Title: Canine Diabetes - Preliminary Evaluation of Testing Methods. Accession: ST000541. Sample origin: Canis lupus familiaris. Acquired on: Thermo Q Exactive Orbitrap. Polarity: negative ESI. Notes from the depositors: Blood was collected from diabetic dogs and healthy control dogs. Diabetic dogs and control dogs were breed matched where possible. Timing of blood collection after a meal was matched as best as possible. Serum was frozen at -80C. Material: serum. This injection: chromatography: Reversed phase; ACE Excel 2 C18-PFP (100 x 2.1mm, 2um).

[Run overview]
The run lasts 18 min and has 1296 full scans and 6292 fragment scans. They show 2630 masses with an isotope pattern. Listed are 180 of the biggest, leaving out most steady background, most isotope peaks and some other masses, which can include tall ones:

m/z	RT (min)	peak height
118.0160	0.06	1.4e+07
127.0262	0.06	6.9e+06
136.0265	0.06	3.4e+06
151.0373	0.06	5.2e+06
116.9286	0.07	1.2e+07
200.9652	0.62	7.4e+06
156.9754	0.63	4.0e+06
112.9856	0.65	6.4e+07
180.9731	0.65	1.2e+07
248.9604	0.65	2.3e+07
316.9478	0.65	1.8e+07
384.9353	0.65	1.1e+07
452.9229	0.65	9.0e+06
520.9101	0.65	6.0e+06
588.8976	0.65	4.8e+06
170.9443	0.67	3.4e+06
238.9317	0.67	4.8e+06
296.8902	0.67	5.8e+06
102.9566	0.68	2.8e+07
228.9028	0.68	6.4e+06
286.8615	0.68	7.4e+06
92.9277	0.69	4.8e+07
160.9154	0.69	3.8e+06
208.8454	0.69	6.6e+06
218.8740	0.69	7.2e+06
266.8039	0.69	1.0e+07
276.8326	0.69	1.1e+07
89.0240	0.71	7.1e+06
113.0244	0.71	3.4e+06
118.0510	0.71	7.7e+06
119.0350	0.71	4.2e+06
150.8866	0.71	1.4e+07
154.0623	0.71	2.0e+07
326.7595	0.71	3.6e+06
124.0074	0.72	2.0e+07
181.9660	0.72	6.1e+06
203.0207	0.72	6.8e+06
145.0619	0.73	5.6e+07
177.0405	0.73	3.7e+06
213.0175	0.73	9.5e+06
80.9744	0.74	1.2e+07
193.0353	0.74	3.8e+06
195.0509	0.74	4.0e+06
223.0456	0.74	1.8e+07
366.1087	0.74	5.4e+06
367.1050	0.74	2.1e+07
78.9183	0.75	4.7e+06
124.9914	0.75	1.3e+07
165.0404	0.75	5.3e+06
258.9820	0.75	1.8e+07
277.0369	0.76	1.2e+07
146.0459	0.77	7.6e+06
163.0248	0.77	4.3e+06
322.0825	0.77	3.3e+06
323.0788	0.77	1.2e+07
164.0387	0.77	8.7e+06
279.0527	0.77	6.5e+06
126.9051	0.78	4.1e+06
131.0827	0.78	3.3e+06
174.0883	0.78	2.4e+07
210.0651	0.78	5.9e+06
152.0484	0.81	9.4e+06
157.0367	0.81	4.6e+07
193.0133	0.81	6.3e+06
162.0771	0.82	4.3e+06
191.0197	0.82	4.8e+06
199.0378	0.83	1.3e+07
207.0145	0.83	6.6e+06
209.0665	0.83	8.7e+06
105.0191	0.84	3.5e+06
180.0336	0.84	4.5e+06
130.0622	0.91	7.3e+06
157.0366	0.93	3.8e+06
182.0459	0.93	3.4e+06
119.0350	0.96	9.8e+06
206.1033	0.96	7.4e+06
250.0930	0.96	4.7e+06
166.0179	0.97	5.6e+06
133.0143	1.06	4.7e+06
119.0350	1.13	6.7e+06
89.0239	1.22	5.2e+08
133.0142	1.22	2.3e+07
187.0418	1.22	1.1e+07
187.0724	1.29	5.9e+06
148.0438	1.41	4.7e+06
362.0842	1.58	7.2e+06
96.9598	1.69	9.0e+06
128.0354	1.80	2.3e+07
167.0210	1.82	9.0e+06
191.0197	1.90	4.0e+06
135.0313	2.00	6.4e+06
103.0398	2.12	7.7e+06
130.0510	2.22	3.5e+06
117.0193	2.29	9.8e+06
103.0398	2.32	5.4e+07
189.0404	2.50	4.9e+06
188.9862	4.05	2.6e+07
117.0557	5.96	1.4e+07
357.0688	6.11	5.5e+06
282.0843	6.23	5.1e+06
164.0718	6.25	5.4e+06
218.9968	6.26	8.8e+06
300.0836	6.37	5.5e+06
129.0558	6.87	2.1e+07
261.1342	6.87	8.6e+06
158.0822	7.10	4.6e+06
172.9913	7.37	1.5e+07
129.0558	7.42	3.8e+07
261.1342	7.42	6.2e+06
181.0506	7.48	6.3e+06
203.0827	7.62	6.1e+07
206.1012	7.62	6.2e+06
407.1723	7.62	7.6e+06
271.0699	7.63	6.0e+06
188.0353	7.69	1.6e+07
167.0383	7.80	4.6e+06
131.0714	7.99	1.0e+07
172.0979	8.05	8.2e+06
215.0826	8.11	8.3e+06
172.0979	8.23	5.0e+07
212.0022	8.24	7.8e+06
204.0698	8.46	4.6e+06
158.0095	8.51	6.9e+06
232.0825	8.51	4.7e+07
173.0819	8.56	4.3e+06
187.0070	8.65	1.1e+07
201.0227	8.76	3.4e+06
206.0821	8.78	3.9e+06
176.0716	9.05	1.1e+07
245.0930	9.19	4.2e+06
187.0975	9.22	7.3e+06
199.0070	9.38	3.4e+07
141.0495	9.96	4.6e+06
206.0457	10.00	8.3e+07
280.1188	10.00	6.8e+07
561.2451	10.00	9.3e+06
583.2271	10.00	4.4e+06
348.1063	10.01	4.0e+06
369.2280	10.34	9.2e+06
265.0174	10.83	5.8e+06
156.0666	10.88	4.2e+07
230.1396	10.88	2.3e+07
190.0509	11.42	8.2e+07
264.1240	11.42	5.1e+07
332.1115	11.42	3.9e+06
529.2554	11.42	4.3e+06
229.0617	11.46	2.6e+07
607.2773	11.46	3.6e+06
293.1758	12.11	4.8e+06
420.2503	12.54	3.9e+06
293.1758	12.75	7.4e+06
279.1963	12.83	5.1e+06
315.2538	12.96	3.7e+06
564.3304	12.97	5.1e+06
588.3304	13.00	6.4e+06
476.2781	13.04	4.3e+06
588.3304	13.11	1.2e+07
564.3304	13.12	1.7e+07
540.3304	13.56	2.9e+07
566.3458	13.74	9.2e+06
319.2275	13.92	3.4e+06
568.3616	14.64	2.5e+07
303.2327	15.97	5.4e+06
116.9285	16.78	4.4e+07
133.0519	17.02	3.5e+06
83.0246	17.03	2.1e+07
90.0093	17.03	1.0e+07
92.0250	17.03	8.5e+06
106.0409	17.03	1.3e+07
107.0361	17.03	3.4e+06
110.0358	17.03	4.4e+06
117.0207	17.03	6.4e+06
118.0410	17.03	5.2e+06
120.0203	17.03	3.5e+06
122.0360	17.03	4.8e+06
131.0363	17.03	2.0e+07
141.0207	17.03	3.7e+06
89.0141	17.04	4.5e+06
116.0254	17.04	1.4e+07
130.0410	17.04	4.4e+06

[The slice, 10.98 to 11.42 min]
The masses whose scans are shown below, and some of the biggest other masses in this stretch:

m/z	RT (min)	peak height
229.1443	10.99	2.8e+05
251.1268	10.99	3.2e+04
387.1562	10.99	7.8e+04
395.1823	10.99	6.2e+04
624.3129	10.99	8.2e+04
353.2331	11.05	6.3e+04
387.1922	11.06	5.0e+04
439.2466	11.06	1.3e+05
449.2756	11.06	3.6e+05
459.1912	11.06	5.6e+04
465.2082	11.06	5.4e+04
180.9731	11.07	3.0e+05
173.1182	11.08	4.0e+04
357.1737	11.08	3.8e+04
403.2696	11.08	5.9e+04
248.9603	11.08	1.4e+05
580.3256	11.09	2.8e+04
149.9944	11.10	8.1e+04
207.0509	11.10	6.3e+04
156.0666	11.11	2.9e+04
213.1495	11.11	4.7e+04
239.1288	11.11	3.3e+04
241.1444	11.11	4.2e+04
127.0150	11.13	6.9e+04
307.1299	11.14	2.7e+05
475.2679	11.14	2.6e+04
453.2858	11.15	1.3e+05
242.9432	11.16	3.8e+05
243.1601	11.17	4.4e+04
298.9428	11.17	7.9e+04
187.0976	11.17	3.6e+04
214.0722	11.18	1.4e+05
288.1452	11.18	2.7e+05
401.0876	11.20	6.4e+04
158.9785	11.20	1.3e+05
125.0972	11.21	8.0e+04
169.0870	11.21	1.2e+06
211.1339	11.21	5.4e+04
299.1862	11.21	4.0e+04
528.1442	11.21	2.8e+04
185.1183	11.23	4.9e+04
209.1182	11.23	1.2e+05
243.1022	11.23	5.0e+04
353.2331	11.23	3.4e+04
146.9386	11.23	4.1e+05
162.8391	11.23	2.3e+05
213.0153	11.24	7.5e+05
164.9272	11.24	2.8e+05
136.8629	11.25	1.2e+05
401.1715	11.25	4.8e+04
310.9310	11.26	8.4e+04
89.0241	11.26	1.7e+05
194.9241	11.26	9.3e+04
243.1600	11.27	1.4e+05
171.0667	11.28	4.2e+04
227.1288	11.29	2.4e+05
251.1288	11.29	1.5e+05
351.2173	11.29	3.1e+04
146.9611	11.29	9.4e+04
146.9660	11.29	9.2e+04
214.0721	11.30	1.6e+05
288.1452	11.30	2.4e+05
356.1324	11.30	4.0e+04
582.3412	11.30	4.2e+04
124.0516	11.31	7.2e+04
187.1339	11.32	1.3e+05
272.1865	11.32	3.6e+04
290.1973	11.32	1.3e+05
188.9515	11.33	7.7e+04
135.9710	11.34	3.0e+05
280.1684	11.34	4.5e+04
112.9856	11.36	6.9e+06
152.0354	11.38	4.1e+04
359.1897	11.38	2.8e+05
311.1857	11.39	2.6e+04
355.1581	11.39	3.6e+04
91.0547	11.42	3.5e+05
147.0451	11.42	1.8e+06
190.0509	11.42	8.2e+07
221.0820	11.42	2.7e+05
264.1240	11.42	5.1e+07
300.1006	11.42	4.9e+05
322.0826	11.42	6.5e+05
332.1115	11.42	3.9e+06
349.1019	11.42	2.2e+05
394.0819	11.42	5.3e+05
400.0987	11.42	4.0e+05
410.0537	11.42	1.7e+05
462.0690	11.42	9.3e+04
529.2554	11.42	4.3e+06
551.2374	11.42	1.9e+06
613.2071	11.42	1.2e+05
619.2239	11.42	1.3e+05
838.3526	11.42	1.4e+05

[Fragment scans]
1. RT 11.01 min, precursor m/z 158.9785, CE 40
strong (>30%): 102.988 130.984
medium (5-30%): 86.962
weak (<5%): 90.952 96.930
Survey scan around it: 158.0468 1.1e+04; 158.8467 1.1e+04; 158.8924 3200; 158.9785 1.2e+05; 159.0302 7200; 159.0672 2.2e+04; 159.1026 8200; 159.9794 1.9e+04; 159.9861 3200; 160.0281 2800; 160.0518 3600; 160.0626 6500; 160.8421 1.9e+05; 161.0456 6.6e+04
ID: Likely magnesium adduct ion: MgC3H3O6-. A better scan would help confirm this.

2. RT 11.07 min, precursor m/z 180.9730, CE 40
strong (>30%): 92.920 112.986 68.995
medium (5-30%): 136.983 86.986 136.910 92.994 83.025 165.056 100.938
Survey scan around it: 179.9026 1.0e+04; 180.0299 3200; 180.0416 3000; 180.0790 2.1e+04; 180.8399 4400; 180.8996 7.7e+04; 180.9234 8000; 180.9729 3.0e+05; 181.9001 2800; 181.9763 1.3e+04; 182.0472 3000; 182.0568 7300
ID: Losses from the precursor: CO2 to 136.983. Ion formula C3HF3NaO4-; adduct and structure open. Likely class: Carboxylic acids and derivatives. This ion alone may not settle the call.

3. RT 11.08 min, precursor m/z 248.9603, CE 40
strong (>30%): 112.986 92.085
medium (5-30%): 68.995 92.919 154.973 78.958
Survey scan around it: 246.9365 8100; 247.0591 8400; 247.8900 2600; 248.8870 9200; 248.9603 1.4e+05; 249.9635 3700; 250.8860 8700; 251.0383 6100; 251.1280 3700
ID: Reads as inorganic or metal-containing ion. A better scan would help confirm this.

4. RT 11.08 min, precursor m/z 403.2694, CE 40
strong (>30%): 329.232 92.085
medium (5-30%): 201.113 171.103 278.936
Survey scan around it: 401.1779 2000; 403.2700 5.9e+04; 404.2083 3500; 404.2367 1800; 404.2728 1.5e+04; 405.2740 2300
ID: Ion formula C21H39O7-; adduct and structure open. A better scan would help confirm this.

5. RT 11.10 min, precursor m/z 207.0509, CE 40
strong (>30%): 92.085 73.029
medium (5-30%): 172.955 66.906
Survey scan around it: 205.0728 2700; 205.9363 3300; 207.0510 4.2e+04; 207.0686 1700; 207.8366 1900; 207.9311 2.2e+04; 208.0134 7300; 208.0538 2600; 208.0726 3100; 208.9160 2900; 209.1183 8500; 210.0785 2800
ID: Tentative composition C7H11O7-. Some main peaks are unassigned, so the spectrum may be mixed.

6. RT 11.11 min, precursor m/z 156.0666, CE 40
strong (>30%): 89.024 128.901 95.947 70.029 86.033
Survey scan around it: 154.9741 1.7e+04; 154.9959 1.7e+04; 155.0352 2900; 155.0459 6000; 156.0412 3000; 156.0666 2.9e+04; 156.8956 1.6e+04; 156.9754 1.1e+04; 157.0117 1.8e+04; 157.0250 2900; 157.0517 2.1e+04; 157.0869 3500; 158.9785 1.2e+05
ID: Assigned ions: 89.024 C3H5O3-, 70.029 C3H4NO-. Likely formula C7H11NO3 ([M-H]-, ion C7H10NO3-).

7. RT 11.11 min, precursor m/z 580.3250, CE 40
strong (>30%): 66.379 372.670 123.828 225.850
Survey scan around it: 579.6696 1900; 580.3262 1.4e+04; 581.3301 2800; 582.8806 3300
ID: Ion formula C27H51NO10P-; adduct and structure open. A better scan would help confirm this. Some main peaks are unassigned, so the spectrum may be mixed.

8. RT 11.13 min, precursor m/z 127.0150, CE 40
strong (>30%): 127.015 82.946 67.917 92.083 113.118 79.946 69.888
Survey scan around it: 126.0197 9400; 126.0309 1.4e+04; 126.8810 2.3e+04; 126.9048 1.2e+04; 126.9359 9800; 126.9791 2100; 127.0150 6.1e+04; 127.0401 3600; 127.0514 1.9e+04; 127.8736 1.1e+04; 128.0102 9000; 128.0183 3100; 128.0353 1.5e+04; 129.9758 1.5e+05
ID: Reads as inorganic or metal-containing ion. The spectrum may be mixed.

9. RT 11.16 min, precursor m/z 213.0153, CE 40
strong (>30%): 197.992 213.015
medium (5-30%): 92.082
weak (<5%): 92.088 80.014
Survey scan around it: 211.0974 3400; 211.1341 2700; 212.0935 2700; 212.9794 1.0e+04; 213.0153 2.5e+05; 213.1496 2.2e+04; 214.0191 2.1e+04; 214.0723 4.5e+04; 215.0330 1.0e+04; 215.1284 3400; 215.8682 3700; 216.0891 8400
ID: Tentative composition C7H5N2O6-.

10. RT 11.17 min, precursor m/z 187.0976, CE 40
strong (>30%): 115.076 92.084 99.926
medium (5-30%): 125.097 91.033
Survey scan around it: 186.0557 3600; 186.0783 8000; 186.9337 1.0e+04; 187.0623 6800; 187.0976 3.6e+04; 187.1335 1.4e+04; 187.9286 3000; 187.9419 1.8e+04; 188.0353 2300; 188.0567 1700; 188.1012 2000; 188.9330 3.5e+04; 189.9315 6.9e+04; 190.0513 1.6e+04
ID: Likely formula C9H16O4 ([M-H]-, ion C9H15O4-). Some main peaks are unassigned, so the spectrum may be mixed.

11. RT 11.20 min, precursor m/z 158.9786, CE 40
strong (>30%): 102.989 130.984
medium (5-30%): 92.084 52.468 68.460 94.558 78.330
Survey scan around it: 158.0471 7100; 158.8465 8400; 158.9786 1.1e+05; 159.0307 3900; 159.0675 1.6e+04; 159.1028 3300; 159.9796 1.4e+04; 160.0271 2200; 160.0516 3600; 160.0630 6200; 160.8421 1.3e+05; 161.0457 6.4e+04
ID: Likely magnesium adduct ion: MgC3H3O6-. A better scan would help confirm this.

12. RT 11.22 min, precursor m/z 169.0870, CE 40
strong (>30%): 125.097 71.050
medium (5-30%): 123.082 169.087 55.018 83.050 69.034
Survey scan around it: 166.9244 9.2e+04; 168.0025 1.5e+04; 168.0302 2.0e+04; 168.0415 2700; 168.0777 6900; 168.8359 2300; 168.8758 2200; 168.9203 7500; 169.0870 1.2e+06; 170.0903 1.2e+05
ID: Ion formula C9H13O3-; adduct and structure open. This ion alone may not settle the call.

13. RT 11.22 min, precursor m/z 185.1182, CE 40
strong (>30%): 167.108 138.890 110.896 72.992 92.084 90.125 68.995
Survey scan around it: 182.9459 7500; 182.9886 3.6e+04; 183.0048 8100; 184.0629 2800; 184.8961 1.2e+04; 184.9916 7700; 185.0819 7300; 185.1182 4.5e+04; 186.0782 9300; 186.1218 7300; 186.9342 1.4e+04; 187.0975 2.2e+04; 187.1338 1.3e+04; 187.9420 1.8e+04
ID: Losses from the precursor: H2O to 167.108. Fragment formulas: 167.108 C10H15O2-, 72.992 C2HO3-. Likely formula C10H18O3 ([M-H]-, ion C10H17O3-). Some main peaks are unassigned, so the spectrum may be mixed.

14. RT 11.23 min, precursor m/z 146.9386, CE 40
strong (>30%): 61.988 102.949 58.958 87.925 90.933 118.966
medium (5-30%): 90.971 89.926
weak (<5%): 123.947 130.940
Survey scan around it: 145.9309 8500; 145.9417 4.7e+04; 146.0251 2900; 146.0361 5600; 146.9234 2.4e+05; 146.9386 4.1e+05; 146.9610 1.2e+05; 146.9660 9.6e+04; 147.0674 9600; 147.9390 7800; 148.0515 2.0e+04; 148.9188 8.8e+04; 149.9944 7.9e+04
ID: Reads as inorganic or metal-containing ion. The spectrum may be mixed.

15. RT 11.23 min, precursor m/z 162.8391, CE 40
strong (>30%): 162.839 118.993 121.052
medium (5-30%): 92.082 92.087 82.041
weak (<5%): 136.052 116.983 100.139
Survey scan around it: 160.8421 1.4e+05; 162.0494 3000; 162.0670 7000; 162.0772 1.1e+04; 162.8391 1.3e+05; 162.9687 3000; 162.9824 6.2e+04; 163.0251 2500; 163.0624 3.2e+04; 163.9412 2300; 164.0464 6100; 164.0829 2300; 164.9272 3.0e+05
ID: Formula: undetermined. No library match.

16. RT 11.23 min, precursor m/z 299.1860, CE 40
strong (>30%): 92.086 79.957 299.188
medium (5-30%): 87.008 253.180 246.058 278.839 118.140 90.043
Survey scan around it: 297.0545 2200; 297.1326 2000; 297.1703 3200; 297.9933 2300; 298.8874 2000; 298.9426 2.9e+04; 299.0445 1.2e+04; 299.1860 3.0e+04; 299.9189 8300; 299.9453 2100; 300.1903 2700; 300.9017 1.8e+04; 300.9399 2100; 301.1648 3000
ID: Ion formula C16H27O5-; adduct and structure open. A better scan would help confirm this. Some main peaks are unassigned, so the spectrum may be mixed. The spectrum may be mixed.

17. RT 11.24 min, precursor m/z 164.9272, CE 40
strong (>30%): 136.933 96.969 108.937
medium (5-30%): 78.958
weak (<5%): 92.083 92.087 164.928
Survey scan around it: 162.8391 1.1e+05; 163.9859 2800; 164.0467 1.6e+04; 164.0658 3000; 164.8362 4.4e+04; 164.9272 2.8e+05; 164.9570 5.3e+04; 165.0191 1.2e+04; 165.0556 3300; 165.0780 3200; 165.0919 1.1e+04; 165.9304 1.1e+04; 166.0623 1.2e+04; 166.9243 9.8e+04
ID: Reads as inorganic or metal-containing ion.

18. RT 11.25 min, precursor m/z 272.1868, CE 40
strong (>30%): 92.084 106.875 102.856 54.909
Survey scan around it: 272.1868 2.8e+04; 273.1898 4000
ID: Tentative composition C14H26NO4-. Some main peaks are unassigned, so the spectrum may be mixed.

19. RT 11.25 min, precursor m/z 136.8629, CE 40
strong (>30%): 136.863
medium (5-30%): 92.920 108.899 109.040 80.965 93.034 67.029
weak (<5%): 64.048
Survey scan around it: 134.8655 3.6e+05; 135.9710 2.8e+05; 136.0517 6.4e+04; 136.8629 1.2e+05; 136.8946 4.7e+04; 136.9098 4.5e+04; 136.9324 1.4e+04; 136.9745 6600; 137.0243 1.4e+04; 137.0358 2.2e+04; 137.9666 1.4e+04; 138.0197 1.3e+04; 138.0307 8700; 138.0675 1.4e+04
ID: Reads as inorganic or metal-containing ion. The spectrum may be mixed.

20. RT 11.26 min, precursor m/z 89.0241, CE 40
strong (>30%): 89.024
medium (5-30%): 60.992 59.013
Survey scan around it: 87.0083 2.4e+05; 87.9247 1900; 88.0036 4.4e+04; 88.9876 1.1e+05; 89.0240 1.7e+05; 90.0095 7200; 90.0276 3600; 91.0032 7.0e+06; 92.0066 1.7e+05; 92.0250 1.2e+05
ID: Losses from the precursor: C2H4 to 60.992, CH2O to 59.013. Tentative composition C3H5O3-.
Chance of each structure for C3H6O3 [M-H]-: 0.16 Methoxyacetic acid, COCC(=O)O; 0.07 oxetane-2,2-diol, OC1(O)CCO1; 0.05 3-hydroxypropionic acid, O=C(O)CCO; 0.04 oxetane-2,3-diol, OC1COC1O; 0.04 Glyceraldehyde, O=CC(O)CO; 0.64 other

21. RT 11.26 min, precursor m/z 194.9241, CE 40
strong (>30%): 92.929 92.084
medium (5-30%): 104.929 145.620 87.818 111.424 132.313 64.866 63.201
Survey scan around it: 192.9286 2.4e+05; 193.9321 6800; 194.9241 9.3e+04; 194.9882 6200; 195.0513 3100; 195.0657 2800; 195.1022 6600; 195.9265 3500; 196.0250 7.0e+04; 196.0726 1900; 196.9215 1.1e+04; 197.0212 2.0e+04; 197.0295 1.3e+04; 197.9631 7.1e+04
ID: Reads as inorganic or metal-containing ion.

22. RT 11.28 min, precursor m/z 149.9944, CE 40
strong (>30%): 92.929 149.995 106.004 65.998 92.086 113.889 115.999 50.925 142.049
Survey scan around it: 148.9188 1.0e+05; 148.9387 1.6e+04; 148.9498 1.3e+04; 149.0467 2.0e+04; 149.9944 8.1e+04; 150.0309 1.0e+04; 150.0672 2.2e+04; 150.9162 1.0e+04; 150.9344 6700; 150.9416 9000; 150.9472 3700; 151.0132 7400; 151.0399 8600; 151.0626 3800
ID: Reads as inorganic or metal-containing ion. A better scan would help confirm this.

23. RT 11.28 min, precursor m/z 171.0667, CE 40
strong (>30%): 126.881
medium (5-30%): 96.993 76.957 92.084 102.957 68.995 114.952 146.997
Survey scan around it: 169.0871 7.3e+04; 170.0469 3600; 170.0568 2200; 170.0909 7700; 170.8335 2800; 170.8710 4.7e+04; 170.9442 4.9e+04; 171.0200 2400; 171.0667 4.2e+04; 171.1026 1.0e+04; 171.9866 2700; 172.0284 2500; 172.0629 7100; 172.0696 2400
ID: Tentative composition C8H11O4-. A better scan would help confirm this. Some main peaks are unassigned, so the spectrum may be mixed. The spectrum may be mixed.

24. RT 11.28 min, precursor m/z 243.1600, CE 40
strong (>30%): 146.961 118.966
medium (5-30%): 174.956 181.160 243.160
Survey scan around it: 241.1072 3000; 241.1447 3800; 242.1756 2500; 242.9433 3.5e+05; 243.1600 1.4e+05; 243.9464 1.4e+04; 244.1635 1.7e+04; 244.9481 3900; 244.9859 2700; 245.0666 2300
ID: [M-H]- of C13H24O4; probably Brassylic acid, O=C(O)CCCCCCCCCCCC(=O)O or a near isomer. Some main peaks are unassigned, so the spectrum may be mixed. The spectrum may be mixed.

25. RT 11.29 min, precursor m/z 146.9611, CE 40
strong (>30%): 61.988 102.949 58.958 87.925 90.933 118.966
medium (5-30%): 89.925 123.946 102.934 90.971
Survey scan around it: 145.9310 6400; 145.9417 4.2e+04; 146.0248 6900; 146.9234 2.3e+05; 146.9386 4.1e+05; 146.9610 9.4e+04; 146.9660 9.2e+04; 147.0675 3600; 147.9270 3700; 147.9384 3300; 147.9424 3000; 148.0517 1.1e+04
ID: Reads as inorganic or metal-containing ion. The spectrum may be mixed.

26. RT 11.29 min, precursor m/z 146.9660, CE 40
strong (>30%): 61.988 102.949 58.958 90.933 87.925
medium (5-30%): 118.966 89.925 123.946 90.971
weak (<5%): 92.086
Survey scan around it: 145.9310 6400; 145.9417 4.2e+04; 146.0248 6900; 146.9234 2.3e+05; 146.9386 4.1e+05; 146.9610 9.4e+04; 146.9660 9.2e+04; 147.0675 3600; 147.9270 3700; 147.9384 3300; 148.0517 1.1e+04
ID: Reads as inorganic or metal-containing ion. The spectrum may be mixed.

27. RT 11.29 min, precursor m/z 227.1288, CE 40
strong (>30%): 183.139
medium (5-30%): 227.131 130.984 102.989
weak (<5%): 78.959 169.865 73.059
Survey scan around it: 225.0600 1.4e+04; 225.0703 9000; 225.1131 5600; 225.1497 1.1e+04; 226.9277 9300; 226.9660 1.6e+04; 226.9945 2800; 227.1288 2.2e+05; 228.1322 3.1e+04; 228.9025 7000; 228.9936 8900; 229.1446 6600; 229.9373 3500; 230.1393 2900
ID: Likely formula C12H20O4 ([M-H]-, ion C12H19O4-).

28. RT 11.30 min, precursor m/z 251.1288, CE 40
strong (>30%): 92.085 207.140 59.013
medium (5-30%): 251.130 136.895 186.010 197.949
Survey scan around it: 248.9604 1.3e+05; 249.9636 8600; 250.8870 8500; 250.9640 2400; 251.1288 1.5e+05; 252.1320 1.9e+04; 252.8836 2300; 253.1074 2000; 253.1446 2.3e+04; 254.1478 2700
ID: Losses from the precursor: CO2 to 207.140. Fragments: 207.140 C13H19O2-, 59.013 C2H3O2-. Tentative composition C14H19O4-. Some main peaks are unassigned, so the spectrum may be mixed.

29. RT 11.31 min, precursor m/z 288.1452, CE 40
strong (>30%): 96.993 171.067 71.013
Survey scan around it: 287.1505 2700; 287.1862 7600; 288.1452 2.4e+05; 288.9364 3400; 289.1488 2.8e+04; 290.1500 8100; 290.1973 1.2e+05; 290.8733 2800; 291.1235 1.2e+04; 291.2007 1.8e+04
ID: Fragment formulas: 171.067 C8H11O4-, 96.993 C4HO3-, 71.013 C3H3O2-. [M-H]- of C13H23NO6, probably CC(C)(C)OC(=O)CC(NC(=O)OC(C)(C)C)C(=O)O. Likely class: Carboxylic acids and derivatives.
Chance of each structure for C13H23NO6 [M-H]-: 0.77 CC(C)(C)OC(=O)CC(NC(=O)OC(C)(C)C)C(=O)O; 0.03 Boc-d-asp-otbu, CC(C)(C)OC(=O)NC(CC(=O)O)C(=O)OC(C)(C)C; 0.20 other

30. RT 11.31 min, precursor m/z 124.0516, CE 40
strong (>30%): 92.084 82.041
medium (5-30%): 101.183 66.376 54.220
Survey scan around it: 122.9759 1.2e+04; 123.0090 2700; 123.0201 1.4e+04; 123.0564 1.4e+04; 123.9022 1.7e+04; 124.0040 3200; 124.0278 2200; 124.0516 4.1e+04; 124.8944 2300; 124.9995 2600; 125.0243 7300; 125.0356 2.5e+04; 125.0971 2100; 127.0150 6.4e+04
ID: Losses from the precursor: C2H2O to 82.041. Likely formula C5H7N3O ([M-H]-, ion C5H6N3O-). Some main peaks are unassigned, so the spectrum may be mixed.

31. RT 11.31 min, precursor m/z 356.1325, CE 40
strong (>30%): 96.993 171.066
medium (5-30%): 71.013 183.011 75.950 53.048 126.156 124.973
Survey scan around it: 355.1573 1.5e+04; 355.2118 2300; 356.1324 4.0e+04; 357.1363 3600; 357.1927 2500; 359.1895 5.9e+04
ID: Appears at about the same time as scan 29, and together they fit one molecule, C13H23NO6, as [M-H]- there and [M-H+HCOONa]- here. [M-H+HCOONa]- of C13H23NO6; best candidate, uncertain: CC(C)(C)OC(=O)CC(NC(=O)OC(C)(C)C)C(=O)O. Likely class: Carboxylic acids and derivatives. This ion alone may not settle the call.

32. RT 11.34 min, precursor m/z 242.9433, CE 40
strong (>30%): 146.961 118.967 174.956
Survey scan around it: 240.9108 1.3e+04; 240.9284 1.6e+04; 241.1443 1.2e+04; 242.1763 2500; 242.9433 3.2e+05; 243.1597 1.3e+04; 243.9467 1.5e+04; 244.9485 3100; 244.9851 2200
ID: Reads as inorganic or metal-containing ion.

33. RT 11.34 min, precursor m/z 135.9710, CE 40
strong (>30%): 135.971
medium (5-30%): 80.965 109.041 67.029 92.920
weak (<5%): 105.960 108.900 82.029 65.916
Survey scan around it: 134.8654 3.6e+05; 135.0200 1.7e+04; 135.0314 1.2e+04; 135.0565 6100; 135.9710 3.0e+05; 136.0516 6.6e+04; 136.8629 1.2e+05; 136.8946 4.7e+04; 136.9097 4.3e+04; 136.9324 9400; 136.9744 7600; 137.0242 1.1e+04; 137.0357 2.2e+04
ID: Losses from the precursor: CH2O to 105.960. Likely formula C2H3NO4S ([M-H]-, ion C2H2NO4S-).

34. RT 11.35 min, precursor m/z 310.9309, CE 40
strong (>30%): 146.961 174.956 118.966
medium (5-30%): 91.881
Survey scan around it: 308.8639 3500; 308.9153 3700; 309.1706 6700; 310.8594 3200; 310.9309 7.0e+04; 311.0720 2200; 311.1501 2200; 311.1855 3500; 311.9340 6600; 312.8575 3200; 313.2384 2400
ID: Reads as inorganic or metal-containing ion. A better scan would help confirm this.

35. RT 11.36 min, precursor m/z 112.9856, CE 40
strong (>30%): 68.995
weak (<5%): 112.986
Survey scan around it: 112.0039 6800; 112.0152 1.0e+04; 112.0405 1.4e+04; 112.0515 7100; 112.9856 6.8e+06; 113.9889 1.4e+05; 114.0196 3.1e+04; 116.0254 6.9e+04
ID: Losses from the precursor: CO2 to 68.995. [M-H]- of C2HF3O2, probably Trifluoroacetic acid, O=C(O)C(F)(F)F. Likely class: Carboxylic acids and derivatives.
Chance of each structure for C2HF3O2 [M-H]-: 0.81 Trifluoroacetic acid, O=C(O)C(F)(F)F; 0.19 other

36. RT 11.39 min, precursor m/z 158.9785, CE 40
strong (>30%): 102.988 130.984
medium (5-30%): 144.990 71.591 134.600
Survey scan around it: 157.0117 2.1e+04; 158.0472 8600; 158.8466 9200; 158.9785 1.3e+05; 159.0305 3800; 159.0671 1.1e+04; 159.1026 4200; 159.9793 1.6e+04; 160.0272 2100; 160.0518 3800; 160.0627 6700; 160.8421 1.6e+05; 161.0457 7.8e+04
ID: Likely magnesium adduct ion: MgC3H3O6-. A better scan would help confirm this.

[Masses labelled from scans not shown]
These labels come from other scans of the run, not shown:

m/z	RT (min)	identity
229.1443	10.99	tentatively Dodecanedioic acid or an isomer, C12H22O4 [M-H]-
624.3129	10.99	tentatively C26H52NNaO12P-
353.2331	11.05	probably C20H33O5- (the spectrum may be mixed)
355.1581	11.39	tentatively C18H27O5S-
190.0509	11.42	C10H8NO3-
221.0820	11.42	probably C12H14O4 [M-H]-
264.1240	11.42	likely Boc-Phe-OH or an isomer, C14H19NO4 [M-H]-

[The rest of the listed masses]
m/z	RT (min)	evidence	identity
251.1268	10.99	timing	probably [M+Na-2H]- of the molecule that gives 229.1443 (tentatively Dodecanedioic acid or an isomer)
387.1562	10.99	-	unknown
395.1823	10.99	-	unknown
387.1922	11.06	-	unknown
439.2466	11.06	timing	probably [M+Cl]- of the molecule that gives 403.2696 (C21H40O7)
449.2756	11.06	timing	probably [M+HCOO]- of the molecule that gives 403.2696 (C21H40O7)
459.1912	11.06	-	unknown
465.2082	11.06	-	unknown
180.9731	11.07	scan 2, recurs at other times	probably C3HF3NaO4- (perhaps background, or a peak's tail)
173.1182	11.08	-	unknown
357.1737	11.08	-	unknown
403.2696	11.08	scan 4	probably C21H39O7-, which with 449.2756 and 439.2466 fits [M-H]- of C21H40O7
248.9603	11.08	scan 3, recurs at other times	probably an inorganic or metal-containing ion (perhaps background, or a peak's tail)
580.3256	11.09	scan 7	probably C27H51NO10P- (the spectrum may be mixed)
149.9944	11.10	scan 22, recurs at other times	probably an inorganic or metal-containing ion (perhaps background, or a peak's tail)
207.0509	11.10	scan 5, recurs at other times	tentatively C7H11O7- (the spectrum may be mixed) (perhaps background, or a peak's tail)
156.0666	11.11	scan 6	probably C7H11NO3 [M-H]-
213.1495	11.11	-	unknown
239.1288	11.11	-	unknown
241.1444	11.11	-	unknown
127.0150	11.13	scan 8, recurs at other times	probably an inorganic or metal-containing ion (perhaps background, or a peak's tail)
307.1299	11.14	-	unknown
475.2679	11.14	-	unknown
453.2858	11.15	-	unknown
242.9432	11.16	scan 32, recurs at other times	probably an inorganic or metal-containing ion (perhaps background, or a peak's tail)
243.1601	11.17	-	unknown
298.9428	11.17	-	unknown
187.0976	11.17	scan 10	probably C9H16O4 [M-H]- (the spectrum may be mixed)
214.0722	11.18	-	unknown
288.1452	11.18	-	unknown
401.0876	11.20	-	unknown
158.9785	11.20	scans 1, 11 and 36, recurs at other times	probably a magnesium adduct ion (perhaps background, or a peak's tail)
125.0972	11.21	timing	probably an in-source fragment of the molecule that gives 169.0870 (C9H13O3-)
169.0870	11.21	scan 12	probably C9H13O3-
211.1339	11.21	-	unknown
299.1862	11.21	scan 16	probably C16H27O5- (the spectrum may be mixed)
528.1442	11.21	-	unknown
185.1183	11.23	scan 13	probably C10H18O3 [M-H]- (the spectrum may be mixed)
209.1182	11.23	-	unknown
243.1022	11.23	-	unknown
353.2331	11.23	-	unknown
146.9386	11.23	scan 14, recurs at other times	probably an inorganic or metal-containing ion (perhaps background, or a peak's tail)
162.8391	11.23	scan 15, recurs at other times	unknown (perhaps background, or a peak's tail)
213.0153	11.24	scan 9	tentatively C7H5N2O6-
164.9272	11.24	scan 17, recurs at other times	probably an inorganic or metal-containing ion (perhaps background, or a peak's tail)
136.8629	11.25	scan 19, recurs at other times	probably an inorganic or metal-containing ion (perhaps background, or a peak's tail)
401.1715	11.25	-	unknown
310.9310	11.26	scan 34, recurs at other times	probably an inorganic or metal-containing ion (perhaps background, or a peak's tail)
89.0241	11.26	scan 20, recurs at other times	tentatively C3H5O3- (perhaps background, or a peak's tail)
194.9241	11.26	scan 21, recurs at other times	probably an inorganic or metal-containing ion (perhaps background, or a peak's tail)
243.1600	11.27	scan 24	likely Brassylic acid or an isomer, C13H24O4 [M-H]- (the spectrum may be mixed), usually a lab contaminant
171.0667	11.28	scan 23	tentatively C8H11O4- (the spectrum may be mixed)
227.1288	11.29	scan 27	probably C12H20O4 [M-H]-
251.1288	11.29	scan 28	tentatively C14H19O4- (the spectrum may be mixed)
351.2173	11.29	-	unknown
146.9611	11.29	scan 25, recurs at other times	probably an inorganic or metal-containing ion (perhaps background, or a peak's tail)
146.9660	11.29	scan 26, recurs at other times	probably an inorganic or metal-containing ion (perhaps background, or a peak's tail)
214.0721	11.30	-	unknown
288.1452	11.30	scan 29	likely CC(C)(C)OC(=O)CC(NC(=O)OC(C)(C)C)C(=O)O, C13H23NO6 [M-H]-
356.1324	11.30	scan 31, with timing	probably [M-H+HCOONa]- of the molecule that gives 288.1452 (likely CC(C)(C)OC(=O)CC(NC(=O)OC(C)(C)C)C(=O)O)
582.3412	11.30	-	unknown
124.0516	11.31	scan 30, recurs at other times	probably C5H7N3O [M-H]- (the spectrum may be mixed) (perhaps background, or a peak's tail)
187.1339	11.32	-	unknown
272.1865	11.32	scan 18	tentatively C14H26NO4- (the spectrum may be mixed)
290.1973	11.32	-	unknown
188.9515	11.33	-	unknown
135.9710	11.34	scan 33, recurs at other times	probably C2H3NO4S [M-H]- (perhaps background, or a peak's tail)
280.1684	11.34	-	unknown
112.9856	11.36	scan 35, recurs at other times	likely Trifluoroacetic acid, C2HF3O2 [M-H]-, usually a lab contaminant (perhaps background, or a peak's tail)
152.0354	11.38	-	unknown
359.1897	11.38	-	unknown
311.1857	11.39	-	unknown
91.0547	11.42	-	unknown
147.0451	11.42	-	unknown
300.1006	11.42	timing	probably [M+Cl]- of the molecule that gives 264.1240 (likely Boc-Phe-OH or an isomer)
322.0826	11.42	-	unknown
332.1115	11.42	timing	probably [M-H+HCOONa]- of the molecule that gives 264.1240 (likely Boc-Phe-OH or an isomer)
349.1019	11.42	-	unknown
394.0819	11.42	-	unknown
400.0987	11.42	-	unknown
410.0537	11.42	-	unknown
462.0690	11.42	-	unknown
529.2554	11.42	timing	probably [2M-H]- of the molecule that gives 264.1240 (likely Boc-Phe-OH or an isomer)
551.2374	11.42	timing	probably [2M+Na-2H]- of the molecule that gives 264.1240 (likely Boc-Phe-OH or an isomer)
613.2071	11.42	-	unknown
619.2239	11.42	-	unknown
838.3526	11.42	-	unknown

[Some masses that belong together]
- At 10.99 min, 2 masses probably come from one molecule, tentatively Dodecanedioic acid or an isomer (C12H22O4): 229.1443 [M-H]- and 251.1268 [M+Na-2H]-.
- At 11.08 min, 3 masses probably come from one molecule, C21H40O7: 403.2696 [M-H]-, 449.2756 [M+HCOO]- and 439.2466 [M+Cl]-.
- At 11.30 min, 2 masses probably come from one molecule, likely CC(C)(C)OC(=O)CC(NC(=O)OC(C)(C)C)C(=O)O (C13H23NO6): 288.1452 [M-H]- and 356.1324 [M-H+HCOONa]-.
- At 11.42 min, 5 masses probably come from one molecule, likely Boc-Phe-OH or an isomer (C14H19NO4): 264.1240 [M-H]-, 300.1006 [M+Cl]-, 332.1115 [M-H+HCOONa]-, 529.2554 [2M-H]- and 551.2374 [2M+Na-2H]-.